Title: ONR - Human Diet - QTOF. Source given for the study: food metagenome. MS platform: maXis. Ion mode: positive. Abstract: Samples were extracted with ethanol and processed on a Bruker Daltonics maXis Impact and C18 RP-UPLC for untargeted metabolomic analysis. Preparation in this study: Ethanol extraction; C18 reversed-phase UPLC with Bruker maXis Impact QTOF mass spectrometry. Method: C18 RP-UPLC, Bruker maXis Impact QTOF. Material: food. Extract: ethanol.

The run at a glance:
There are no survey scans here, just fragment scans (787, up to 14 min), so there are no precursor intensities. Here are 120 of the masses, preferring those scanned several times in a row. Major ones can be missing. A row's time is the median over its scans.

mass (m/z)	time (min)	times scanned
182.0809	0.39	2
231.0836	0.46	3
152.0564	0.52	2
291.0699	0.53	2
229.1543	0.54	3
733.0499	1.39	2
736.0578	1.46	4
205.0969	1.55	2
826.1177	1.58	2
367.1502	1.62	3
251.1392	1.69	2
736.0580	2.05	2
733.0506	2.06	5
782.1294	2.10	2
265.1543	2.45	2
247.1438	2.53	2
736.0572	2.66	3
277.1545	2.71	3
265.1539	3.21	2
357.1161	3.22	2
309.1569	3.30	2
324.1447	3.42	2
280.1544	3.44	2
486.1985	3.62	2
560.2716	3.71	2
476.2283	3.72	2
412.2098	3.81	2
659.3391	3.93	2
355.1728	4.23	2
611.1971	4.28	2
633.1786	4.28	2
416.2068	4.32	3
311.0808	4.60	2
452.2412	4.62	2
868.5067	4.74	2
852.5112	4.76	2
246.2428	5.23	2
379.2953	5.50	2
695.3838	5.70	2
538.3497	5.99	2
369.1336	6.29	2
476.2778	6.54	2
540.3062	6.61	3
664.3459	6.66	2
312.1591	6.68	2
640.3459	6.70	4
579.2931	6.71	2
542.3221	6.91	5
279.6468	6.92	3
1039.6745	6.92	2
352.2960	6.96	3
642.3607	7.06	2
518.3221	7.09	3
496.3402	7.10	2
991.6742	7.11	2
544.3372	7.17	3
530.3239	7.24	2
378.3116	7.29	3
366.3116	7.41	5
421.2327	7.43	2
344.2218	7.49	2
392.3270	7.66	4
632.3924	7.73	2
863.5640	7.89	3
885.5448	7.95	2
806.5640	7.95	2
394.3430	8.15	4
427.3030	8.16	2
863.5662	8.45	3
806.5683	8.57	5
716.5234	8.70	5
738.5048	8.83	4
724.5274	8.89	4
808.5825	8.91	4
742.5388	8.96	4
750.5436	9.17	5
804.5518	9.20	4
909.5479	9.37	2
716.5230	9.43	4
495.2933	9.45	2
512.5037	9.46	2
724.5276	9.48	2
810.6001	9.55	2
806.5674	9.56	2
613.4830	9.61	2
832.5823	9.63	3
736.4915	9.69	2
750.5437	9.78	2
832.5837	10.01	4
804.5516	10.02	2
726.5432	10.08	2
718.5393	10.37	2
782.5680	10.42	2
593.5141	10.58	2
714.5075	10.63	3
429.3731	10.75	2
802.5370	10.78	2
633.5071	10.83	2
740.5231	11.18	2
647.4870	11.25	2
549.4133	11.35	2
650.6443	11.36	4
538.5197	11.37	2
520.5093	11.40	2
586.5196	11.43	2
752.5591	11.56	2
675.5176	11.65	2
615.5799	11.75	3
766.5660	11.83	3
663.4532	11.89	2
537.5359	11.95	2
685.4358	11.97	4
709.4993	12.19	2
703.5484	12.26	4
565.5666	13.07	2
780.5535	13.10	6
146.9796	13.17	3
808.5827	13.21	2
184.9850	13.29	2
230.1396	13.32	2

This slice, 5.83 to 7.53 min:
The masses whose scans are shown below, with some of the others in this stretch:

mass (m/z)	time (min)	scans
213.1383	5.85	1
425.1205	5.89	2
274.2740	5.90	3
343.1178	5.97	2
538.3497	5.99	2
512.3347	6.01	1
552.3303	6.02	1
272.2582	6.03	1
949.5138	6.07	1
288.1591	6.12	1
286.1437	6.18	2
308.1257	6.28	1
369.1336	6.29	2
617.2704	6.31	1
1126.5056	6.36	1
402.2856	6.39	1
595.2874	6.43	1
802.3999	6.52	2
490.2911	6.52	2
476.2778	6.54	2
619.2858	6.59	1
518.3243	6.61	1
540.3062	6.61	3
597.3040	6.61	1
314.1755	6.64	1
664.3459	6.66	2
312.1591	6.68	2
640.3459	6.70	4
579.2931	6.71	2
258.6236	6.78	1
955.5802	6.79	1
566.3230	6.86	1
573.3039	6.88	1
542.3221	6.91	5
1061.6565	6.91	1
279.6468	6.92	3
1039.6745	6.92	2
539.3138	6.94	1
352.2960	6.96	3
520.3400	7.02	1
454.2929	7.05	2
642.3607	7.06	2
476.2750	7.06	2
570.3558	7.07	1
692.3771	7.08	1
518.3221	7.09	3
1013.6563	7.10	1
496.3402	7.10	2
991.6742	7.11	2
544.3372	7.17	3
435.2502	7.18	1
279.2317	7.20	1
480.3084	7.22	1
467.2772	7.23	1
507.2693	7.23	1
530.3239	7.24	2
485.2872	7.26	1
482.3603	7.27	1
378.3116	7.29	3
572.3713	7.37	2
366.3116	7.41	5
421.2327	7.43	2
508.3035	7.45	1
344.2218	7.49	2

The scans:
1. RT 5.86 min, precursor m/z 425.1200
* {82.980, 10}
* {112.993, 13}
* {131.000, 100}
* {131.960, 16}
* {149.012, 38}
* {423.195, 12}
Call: Composition C21H22NaO8+; not identified further. A better scan would help confirm this. Much of the strong signal is not assigned to this ion.

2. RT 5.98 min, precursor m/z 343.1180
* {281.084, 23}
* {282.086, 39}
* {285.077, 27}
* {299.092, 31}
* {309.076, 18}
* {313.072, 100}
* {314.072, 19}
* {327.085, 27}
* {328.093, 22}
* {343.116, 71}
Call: Composition C19H19O6+; not identified further.

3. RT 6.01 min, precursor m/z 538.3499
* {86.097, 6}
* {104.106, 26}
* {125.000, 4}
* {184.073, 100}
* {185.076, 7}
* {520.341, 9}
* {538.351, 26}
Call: Likely the lipid LPC 18:1;O (C26H52NO8P, [M+H]+).
Annotated peaks:
104.106 C5H14NO+
125.000 C2H6O4P+
184.073 C5H15NO4P+
538.351 C26H53NO8P+ (precursor)

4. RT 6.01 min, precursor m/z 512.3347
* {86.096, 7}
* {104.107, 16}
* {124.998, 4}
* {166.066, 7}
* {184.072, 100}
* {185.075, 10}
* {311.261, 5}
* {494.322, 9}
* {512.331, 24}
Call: Tentatively the lipid LPC 16:0;O (C24H50NO8P, [M+H]+).
Annotated peaks:
86.096 C5H12N+
104.107 C5H14NO+
166.066 C12H8N+
184.072 C5H15NO4P+
494.322 C24H49NO7P+
512.331 C24H51NO8P+ (precursor)

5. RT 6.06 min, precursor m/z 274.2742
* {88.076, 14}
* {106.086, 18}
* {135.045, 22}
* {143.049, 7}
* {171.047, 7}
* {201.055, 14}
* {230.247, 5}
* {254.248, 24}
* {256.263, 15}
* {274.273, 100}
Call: Composition C16H36NO2+; not identified further.

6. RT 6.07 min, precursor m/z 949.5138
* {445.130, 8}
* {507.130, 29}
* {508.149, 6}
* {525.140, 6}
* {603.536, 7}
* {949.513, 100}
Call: [M+Na]+ of C48H78O17; probably CC1OC(OC2C(OC3C(OC4CCC5(C)C(CCC6(C)C5CC=C5C7CC(C)(C)CC(O)C7(C)CCC56C)C4(C)C)OC(C(=O)O)C(O)C3O)OC(CO)C(O)C2O)C(O)C(O)C1O or a near isomer.
Annotated peaks:
445.130 C17H26NaO12+
525.140 C18H30NaO16+
603.536 C39H71O4+
949.513 C48H78NaO17+ (precursor)
Ranked candidates for C48H78O17 [M+Na]+:
CC1OC(OC2C(OC3C(OC4CCC5(C)C(CCC6(C)C5CC=C5C7CC(C)(C)CC(O)C7(C)CCC56C)C4(C)C)OC(C(=O)O)C(O)C3O)OC(CO)C(O)C2O)C(O)C(O)C1O: 0.35
CC1OC(OC2C(OC3C(OC4CCC5(C)C(CCC6(C)C5C=CC5C7CC(C)(C)CC(O)C7(C)CCC56C)C4(C)C)OC(C(=O)O)C(O)C3O)OC(CO)C(O)C2O)C(O)C(O)C1O: 0.05
other: 0.60

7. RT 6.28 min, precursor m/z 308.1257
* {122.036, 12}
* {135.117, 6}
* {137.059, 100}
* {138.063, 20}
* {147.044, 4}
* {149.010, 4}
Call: Likely Piperine, O=C(C=CC=Cc1ccc2c(c1)OCO2)N1CCCCC1 (C17H19NO3, [M+Na]+). Likely class: Benzodioxoles. Another ion of the same compound would help confirm this.
Annotated peaks:
122.036 C7H6O2+•
135.117 C10H15+
137.059 C8H9O2+
147.044 C9H7O2+

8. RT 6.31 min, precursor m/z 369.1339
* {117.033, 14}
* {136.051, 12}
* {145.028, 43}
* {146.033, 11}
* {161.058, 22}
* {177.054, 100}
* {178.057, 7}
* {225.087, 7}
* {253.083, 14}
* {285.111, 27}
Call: Likely curcumin, COc1cc(C=CC(=O)CC(=O)C=Cc2ccc(O)c(OC)c2)ccc1O (C21H20O6, [M+H]+). A better scan would help confirm this.
Annotated peaks:
117.033 C8H5O+
145.028 C9H5O2+
177.054 C10H9O3+ feruloyl acylium
285.111 C17H17O4+
Ranked candidates for C21H20O6 [M+H]+:
curcumin, COc1cc(C=CC(=O)CC(=O)C=Cc2ccc(O)c(OC)c2)ccc1O: 0.73
other: 0.27

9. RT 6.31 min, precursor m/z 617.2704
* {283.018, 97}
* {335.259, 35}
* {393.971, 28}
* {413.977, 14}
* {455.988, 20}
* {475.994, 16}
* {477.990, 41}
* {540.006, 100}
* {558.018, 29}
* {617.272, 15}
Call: Composition C27H47NaO12P+; not identified further. Much of the strong signal is not assigned to this ion.

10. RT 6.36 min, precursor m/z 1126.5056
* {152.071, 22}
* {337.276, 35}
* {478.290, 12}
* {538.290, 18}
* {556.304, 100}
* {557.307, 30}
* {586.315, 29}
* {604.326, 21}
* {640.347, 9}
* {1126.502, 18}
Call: By mass alone: 152.071 C8H10NO2+. Formula: undetermined. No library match.

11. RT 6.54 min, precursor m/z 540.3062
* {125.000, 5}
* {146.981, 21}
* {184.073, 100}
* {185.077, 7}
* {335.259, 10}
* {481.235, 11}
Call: Tentative composition C26H48NNaO7P+.
Annotated peaks:
146.981 C2H5NaO4P+

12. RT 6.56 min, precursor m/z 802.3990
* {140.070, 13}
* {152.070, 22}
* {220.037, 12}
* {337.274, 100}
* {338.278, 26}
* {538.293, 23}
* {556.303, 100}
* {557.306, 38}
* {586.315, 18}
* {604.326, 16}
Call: By mass alone: 152.070 C8H10NO2+, 140.070 C7H10NO2+. Formula: undetermined. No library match.

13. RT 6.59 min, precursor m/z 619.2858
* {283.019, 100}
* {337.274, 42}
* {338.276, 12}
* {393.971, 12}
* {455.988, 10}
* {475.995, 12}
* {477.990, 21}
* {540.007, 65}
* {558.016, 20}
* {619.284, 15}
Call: Likely the lipid LPI 18:2 (C27H49O12P, [M+Na]+).
Annotated peaks:
283.019 C6H13NaO9P+
337.274 C21H37O3+
619.284 C27H49NaO12P+ (precursor)

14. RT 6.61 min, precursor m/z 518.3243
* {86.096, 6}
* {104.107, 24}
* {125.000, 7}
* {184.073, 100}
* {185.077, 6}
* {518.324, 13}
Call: Level 3: LPC 18:3 | C26H48NO7P | [M+H]+.
Annotated peaks:
86.096 C5H12N+
104.107 C5H14NO+
125.000 C2H6O4P+
184.073 C5H15NO4P+
518.324 C26H49NO7P+ (precursor)

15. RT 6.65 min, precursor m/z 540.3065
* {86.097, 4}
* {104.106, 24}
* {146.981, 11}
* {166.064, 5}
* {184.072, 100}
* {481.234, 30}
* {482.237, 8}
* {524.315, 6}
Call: Comes out with scan 14, and together they fit one molecule, C26H48NO7P, as [M+H]+ there and [M+Na]+ here. The ion is then C26H48NNaO7P+.
Annotated peaks:
86.097 C5H12N+
104.106 C5H14NO+
146.981 C2H5NaO4P+

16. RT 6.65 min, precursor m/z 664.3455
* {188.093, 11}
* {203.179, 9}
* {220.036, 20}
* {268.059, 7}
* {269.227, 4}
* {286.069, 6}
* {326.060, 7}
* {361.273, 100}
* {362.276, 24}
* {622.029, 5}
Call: Likely formula C31H54NO12P ([M+H]+, ion C31H55NO12P+).
Annotated peaks:
203.179 C15H23+
220.036 C7H11NO5P+
268.059 C15H10NO4+
269.227 C20H29+
286.069 C8H17NO8P+
361.273 C23H37O3+
Ranked candidates for C31H54NO12P [M+H]+:
CCCCCC=CCC=CCC=CCC=CCCCC(=O)OC(CO)COP(=O)(O)OCCNCC1(O)OCC(O)C(O)C1O (in silico): 0.15
CCCCCC=CCC=CCC=CCC=CCCCC(=O)OCC(O)COP(=O)(O)OCCNCC1(O)OCC(O)C(O)C1O (in silico): 0.06
other: 0.79

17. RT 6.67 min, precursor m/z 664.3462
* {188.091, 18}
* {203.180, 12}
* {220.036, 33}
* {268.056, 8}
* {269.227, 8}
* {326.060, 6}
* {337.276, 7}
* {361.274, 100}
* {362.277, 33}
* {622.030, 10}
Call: Likely formula C31H54NO12P ([M+H]+, ion C31H55NO12P+).
Annotated peaks:
188.091 C8H14NO4+
203.180 C15H23+
220.036 C7H11NO5P+
361.274 C23H37O3+
Ranked candidates for C31H54NO12P [M+H]+:
CCCCCC=CCC=CCC=CCC=CCCCC(=O)OC(CO)COP(=O)(O)OCCNCC1(O)OCC(O)C(O)C1O (in silico): 0.15
CCCCCC=CCC=CCC=CCC=CCCCC(=O)OCC(O)COP(=O)(O)OCCNCC1(O)OCC(O)C(O)C1O (in silico): 0.06
other: 0.79

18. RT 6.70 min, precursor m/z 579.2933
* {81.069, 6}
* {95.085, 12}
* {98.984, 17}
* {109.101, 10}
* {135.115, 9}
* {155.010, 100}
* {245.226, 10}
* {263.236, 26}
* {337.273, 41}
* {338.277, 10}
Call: Tentative composition C27H48O11P+. Likely class: Glycerophospholipids.
Annotated peaks:
81.069 C6H9+
95.085 C7H11+
98.984 H4O4P+
109.101 C8H13+
155.010 C3H8O5P+
245.226 C18H29+
263.236 C18H31O+
337.273 C21H37O3+

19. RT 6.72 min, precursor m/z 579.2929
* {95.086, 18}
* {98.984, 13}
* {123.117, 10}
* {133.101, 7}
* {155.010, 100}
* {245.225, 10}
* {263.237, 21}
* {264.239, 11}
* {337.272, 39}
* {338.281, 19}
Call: Tentative composition C27H48O11P+.
Annotated peaks:
95.086 C7H11+
98.984 H4O4P+
123.117 C9H15+
133.101 C10H13+
155.010 C3H8O5P+
245.225 C18H29+
263.237 C18H31O+
337.272 C21H37O3+

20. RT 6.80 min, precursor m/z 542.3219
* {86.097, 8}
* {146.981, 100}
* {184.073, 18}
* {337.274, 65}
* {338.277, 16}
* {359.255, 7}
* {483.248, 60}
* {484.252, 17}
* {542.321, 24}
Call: Likely formula C26H50NO7P ([M+Na]+, ion C26H50NNaO7P+).
Annotated peaks:
86.097 C5H12N+
146.981 C2H5NaO4P+
337.274 C21H37O3+
359.255 C21H36NaO3+
483.248 C23H41NaO7P+
542.321 C26H50NNaO7P+ (precursor)

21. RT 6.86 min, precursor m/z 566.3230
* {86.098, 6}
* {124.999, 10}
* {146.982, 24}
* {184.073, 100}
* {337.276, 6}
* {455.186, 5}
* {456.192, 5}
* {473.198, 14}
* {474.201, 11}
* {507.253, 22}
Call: Composition C28H50NNaO7P+; not identified further. A better scan would help confirm this.
Annotated peaks:
146.982 C2H5NaO4P+

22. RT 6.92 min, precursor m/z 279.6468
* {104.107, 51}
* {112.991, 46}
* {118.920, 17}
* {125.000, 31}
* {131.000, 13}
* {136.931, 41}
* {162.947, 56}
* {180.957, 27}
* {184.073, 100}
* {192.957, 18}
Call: Formula: undetermined. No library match.

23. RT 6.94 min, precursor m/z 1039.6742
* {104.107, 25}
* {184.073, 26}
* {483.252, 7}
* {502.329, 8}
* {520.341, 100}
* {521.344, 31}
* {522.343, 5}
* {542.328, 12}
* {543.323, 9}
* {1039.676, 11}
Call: Comes out with scan 20, and the two masses fit one molecule, C26H50NO7P, as [M+Na]+ there and [2M+H]+ here. So this ion is probably C52H101N2O14P2+.

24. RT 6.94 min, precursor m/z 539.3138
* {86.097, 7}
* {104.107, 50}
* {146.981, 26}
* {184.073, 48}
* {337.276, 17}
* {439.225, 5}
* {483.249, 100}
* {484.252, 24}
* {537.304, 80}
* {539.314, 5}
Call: Mass differences fit C4H8 to 483.249. By mass alone: 104.107 C5H14NO+, 86.097 C5H12N+. Commonly read as 104.107 (choline), though other structures fit. Formula: undetermined. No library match.

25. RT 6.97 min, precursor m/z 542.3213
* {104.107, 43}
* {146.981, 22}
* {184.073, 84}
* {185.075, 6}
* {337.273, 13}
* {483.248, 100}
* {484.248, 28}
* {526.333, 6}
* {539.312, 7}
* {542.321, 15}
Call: Likely the lipid LPC 18:2 (C26H50NO7P, [M+Na]+).
Annotated peaks:
104.107 C5H14NO+
146.981 C2H5NaO4P+
337.273 C21H37O3+
483.248 C23H41NaO7P+
542.321 C26H50NNaO7P+ (precursor)

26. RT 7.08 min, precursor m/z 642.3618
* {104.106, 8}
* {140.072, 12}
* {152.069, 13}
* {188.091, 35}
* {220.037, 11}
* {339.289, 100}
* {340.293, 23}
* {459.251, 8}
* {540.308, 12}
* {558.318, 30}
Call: By mass alone: 104.106 C5H14NO+. Formula: undetermined. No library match.

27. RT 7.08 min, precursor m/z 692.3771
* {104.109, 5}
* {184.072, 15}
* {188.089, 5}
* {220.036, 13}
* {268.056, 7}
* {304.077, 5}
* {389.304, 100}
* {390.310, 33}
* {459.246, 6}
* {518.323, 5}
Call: Likely formula C33H58NO12P ([M+H]+, ion C33H59NO12P+). Likely class: Glycerophospholipids.
Annotated peaks:
220.036 C7H11NO5P+
389.304 C25H41O3+
518.323 C26H49NO7P+
Ranked candidates for C33H58NO12P [M+H]+:
CCCCCC=CCC=CCC=CCC=CCCCCCC(=O)OC(CO)COP(=O)(O)OCCNCC1(O)OCC(O)C(O)C1O (in silico): 0.11
CCCCCC=CCC=CCC=CCC=CCCCCCC(=O)OCC(O)COP(=O)(O)OCCNCC1(O)OCC(O)C(O)C1O (in silico): 0.03
other: 0.86

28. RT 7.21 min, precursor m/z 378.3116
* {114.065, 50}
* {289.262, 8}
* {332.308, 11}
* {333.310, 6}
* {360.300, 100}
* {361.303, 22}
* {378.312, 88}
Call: Mass differences fit H2O to 360.300. Candidate ion formulas, none certain: C22H40N3O2+, score 0.71. Top candidate: [M+H]+ of C22H39N3O2. If C22H40N3O2+: peaks explained: 360.300 C22H38N3O+, 114.065 C4H8N3O+. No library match.

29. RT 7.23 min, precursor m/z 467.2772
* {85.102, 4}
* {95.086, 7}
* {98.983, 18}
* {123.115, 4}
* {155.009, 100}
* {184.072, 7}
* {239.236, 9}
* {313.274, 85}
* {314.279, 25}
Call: Composition C22H44O8P+; not identified further.

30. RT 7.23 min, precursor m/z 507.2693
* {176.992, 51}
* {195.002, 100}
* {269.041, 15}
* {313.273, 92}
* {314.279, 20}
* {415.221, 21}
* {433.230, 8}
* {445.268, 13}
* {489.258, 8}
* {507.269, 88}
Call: Likely the lipid LPG 16:0 (C22H45O9P, [M+Na]+).
Annotated peaks:
176.992 C3H7NaO5P+
195.002 C3H9NaO6P+
313.273 C19H37O3+
415.221 C19H37NaO6P+
445.268 C21H43NaO6P+
489.258 C22H43NaO8P+
507.269 C22H45NaO9P+ (precursor)

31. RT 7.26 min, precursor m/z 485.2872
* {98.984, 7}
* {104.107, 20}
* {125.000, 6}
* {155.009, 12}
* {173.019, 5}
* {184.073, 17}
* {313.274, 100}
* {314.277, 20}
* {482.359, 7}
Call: Elutes with scan 30, and together they fit one molecule, C22H45O9P, as [M+Na]+ there and [M+H]+ here. Likely the lipid LPG 16:0 (C22H45O9P, [M+H]+).
Annotated peaks:
98.984 H4O4P+
125.000 C2H6O4P+
155.009 C3H8O5P+
313.274 C19H37O3+

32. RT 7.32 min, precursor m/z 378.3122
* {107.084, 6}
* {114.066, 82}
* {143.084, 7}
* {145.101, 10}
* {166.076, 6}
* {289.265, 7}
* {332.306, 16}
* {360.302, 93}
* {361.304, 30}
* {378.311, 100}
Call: Mass differences fit CH2O2 to 332.306. By mass alone: 145.101 C11H13+, 114.066 C4H8N3O+. Formula: undetermined. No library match.

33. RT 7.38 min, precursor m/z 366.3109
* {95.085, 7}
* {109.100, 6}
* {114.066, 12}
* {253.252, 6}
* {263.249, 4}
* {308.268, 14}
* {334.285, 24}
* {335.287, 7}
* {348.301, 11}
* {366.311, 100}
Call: Tentative composition C21H40N3O2+.
Annotated peaks:
95.085 C7H11+
109.100 C8H13+
114.066 C4H8N3O+
253.252 C17H33O+
263.249 C17H31N2+
308.268 C18H34N3O+
334.285 C20H36N3O+
348.301 C21H38N3O+
366.311 C21H40N3O2+ (precursor)

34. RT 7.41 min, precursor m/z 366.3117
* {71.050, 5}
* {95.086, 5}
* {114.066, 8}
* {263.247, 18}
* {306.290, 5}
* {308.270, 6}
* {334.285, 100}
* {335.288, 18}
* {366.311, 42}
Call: Likely formula C21H39N3O2 ([M+H]+, ion C21H40N3O2+).
Annotated peaks:
71.050 C4H7O+
95.086 C7H11+
114.066 C4H8N3O+
263.247 C17H31N2+
306.290 C19H36N3+
334.285 C20H36N3O+
366.311 C21H40N3O2+ (precursor)

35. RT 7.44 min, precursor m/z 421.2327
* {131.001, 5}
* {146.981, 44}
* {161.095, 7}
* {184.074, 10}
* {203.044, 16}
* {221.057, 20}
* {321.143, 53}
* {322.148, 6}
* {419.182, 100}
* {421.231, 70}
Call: Likely formula C18H39O7P ([M+Na]+, ion C18H39NaO7P+). Likely class: Organic phosphoric acids and derivatives.
Annotated peaks:
146.981 C2H5NaO4P+
161.095 C11H13O+
203.044 C6H13NaO4P+
321.143 C12H27NaO6P+
421.231 C18H39NaO7P+ (precursor)
Ranked candidates for C18H39O7P [M+Na]+:
Tri(butoxyethyl)phosphate, CCCCOCCOP(=O)(OCCOCCCC)OCCOCCCC: 0.16
other: 0.84

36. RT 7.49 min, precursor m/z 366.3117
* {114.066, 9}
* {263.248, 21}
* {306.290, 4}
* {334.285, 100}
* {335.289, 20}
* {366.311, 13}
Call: Likely formula C21H39N3O2 ([M+H]+, ion C21H40N3O2+).
Annotated peaks:
114.066 C4H8N3O+
263.248 C17H31N2+
306.290 C19H36N3+
334.285 C20H36N3O+
366.311 C21H40N3O2+ (precursor)

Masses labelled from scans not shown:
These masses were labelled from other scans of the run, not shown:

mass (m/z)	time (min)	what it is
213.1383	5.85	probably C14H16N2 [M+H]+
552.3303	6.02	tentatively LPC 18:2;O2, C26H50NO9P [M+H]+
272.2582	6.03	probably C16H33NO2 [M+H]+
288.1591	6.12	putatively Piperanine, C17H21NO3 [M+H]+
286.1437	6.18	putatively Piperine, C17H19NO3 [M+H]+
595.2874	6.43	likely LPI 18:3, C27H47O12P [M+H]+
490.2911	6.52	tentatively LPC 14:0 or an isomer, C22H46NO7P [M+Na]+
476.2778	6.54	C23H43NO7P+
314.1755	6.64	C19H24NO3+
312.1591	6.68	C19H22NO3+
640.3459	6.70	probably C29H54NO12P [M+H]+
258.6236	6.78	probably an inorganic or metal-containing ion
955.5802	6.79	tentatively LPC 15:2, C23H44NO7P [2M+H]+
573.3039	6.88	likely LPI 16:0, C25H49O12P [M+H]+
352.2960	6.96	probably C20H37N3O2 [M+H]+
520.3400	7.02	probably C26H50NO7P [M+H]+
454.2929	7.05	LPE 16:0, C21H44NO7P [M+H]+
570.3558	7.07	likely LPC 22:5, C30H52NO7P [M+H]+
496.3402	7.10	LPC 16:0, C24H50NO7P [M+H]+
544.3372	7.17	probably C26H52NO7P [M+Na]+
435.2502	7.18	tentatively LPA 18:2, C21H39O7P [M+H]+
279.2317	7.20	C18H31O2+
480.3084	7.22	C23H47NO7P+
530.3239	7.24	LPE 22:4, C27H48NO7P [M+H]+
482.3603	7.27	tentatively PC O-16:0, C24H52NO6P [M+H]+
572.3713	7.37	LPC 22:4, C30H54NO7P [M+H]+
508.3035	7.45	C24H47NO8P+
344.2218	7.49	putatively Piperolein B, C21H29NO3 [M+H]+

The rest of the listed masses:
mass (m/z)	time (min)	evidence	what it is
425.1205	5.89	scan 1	probably C21H22NaO8+ (the spectrum may be mixed)
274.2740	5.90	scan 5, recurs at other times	probably C16H36NO2+ (perhaps background, or a peak's tail)
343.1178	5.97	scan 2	probably C19H19O6+
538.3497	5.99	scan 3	likely LPC 18:1;O, C26H52NO8P [M+H]+
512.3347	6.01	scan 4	tentatively LPC 16:0;O, C24H50NO8P [M+H]+
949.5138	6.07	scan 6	likely CC1OC(OC2C(OC3C(OC4CCC5(C)C(CCC6(C)C5CC=C5C7CC(C)(C)CC(O)C7(C)CCC56C)C4(C)C)OC(C(=O)O)C(O)C3O)OC(CO)C(O)C2O)C(O)C(O)C1O or an isomer, C48H78O17 [M+Na]+
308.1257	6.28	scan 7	likely Piperine, C17H19NO3 [M+Na]+
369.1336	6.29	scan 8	likely curcumin, C21H20O6 [M+H]+
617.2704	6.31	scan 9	probably C27H47NaO12P+ (the spectrum may be mixed)
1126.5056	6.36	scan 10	unassigned
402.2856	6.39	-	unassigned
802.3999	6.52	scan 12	unassigned
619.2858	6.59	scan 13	likely LPI 18:2, C27H49O12P [M+Na]+
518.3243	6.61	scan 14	LPC 18:3, C26H48NO7P [M+H]+
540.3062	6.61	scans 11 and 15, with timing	probably [M+Na]+ of the molecule that gives 518.3243 (LPC 18:3)
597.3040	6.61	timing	probably [M+H]+ of the molecule that gives 619.2858 (likely LPI 18:2)
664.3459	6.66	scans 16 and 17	probably C31H54NO12P [M+H]+
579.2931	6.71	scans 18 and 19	tentatively C27H48O11P+
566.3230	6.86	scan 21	probably C28H50NNaO7P+
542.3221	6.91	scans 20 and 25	likely LPC 18:2, C26H50NO7P [M+Na]+
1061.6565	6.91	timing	probably [2M+Na]+ of the molecule that gives 542.3221 (likely LPC 18:2)
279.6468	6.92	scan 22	unassigned
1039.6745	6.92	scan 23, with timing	probably [2M+H]+ of the molecule that gives 542.3221 (likely LPC 18:2)
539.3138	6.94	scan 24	unassigned
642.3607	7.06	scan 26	unassigned
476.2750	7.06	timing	probably [M+Na]+ of the molecule that gives 454.2929 (LPE 16:0)
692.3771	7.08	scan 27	probably C33H58NO12P [M+H]+
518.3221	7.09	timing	probably [M+Na]+ of the molecule that gives 496.3402 (LPC 16:0)
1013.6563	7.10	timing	probably [2M+Na]+ of the molecule that gives 496.3402 (LPC 16:0)
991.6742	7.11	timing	probably [2M+H]+ of the molecule that gives 496.3402 (LPC 16:0)
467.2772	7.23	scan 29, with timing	probably [M+H-H2O]+ of the molecule that gives 485.2872 (likely LPG 16:0)
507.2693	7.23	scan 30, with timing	probably [M+Na]+ of the molecule that gives 485.2872 (likely LPG 16:0)
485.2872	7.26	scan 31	likely LPG 16:0, C22H45O9P [M+H]+
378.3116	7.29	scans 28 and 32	unassigned
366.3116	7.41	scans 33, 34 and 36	probably C21H39N3O2 [M+H]+
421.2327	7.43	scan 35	probably C18H39O7P [M+Na]+

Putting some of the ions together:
- At 6.59 min, 2 masses probably come from one molecule, likely LPI 18:2 (C27H49O12P): 619.2858 [M+Na]+ and 597.3040 [M+H]+.
- At 6.61 min, 2 masses probably come from one molecule, LPC 18:3 (C26H48NO7P): 518.3243 [M+H]+ and 540.3062 [M+Na]+.
- At 6.91 min, 3 masses probably come from one molecule, likely LPC 18:2 (C26H50NO7P): 542.3221 [M+Na]+, 1039.6745 [2M+H]+ and 1061.6565 [2M+Na]+.
- At 7.05 min, 2 masses probably come from one molecule, LPE 16:0 (C21H44NO7P): 454.2929 [M+H]+ and 476.2750 [M+Na]+.
- At 7.10 min, 4 masses probably come from one molecule, LPC 16:0 (C24H50NO7P): 496.3402 [M+H]+, 518.3221 [M+Na]+, 991.6742 [2M+H]+ and 1013.6563 [2M+Na]+.
- At 7.26 min, 3 masses probably come from one molecule, likely LPG 16:0 (C22H45O9P): 485.2872 [M+H]+, 507.2693 [M+Na]+ and 467.2772 [M+H-H2O]+.